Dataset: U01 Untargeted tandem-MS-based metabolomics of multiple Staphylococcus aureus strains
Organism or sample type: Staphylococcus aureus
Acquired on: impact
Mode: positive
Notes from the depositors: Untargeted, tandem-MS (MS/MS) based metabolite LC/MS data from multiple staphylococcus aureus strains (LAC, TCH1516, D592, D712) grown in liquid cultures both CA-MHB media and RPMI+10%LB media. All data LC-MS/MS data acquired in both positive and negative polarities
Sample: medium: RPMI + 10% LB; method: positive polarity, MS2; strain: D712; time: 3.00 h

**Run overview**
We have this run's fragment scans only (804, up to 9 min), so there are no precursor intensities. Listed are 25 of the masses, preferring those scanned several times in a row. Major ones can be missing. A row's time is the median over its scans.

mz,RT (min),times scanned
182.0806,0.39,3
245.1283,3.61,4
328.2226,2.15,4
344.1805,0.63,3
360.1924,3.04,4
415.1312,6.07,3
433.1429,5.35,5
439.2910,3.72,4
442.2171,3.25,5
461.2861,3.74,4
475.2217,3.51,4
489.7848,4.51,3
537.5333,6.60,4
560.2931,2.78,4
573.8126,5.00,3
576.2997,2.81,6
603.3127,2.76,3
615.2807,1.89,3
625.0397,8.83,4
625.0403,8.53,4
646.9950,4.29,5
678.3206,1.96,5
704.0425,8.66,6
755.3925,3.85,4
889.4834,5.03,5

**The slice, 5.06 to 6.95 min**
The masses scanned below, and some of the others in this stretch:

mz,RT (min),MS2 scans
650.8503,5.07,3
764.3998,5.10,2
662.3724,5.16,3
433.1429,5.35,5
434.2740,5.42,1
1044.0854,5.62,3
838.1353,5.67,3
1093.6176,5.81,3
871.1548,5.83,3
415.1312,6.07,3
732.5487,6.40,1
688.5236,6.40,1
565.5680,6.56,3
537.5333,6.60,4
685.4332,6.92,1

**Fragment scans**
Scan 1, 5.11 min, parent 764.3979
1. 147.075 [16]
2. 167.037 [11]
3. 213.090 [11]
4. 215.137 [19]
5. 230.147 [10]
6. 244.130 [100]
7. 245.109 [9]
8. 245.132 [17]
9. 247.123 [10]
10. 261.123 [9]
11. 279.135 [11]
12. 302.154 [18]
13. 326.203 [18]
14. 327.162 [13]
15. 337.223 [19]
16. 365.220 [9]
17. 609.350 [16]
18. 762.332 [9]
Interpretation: Small ions: 147.075 C5H11N2O3+.

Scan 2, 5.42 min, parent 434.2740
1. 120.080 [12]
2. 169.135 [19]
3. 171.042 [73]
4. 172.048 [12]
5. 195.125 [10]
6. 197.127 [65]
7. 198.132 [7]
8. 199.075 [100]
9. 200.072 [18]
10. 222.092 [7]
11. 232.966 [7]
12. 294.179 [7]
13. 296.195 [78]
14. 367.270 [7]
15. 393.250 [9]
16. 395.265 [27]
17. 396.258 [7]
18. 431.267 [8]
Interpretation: Small ions: 169.135 C9H17N2O+, 120.080 C8H10N+.

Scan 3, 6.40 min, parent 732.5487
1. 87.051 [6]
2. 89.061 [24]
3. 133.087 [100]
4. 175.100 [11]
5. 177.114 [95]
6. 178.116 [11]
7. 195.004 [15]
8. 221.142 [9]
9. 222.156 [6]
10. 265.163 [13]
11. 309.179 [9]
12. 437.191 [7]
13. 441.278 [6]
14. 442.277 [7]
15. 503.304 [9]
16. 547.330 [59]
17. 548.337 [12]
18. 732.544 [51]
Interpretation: Best ion formula, uncertain: C36H78NO13+. Estimated probability 0.86.
Fragment ions:
  265.163 C12H25O6+
  503.304 C22H47O12+
  547.330 C24H51O13+
  732.544 C36H78NO13+ (precursor)

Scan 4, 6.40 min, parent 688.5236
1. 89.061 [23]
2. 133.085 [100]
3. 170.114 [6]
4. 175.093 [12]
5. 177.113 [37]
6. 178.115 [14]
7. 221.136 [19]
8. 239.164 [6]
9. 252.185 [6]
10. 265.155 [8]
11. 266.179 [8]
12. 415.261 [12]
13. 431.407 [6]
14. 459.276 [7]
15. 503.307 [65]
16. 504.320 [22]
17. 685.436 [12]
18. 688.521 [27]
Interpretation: C34H74NO12+; most likely C34H70O12 as [M+NH4]+. No structure assigned. This scan alone may not settle the call. Estimated probability 0.70.
Fragment ions:
  89.061 C4H9O2+
  133.085 C6H13O3+
  177.113 C8H17O4+
  221.136 C10H21O5+
  239.164 C14H23O3+
  431.407 C26H55O4+
  459.276 C20H43O11+
  503.307 C22H47O12+
  688.521 C34H74NO12+ (precursor)

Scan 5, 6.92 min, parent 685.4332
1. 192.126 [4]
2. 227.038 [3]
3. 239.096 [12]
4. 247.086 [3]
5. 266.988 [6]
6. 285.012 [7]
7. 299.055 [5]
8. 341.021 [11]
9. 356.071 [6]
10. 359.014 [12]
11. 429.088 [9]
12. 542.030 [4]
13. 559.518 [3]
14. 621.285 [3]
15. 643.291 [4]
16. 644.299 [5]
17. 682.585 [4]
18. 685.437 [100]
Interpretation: Composition C42H63NaO4P+; not identified further. This ion alone may not settle the call.

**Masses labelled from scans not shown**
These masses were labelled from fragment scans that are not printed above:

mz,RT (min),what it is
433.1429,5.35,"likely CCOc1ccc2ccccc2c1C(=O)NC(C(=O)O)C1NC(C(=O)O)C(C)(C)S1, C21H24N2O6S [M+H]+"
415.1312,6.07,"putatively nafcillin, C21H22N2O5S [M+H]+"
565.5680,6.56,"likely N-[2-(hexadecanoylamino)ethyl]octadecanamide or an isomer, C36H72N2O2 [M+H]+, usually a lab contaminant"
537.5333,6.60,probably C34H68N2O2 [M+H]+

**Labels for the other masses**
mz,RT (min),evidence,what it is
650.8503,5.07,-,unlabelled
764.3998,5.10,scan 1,unlabelled
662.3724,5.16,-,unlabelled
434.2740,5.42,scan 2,unlabelled
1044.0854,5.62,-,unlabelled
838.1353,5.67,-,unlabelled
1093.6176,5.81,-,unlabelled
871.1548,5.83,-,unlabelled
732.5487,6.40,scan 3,tentatively C36H78NO13+
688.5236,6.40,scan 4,probably C34H70O12 [M+NH4]+
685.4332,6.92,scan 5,probably C42H63NaO4P+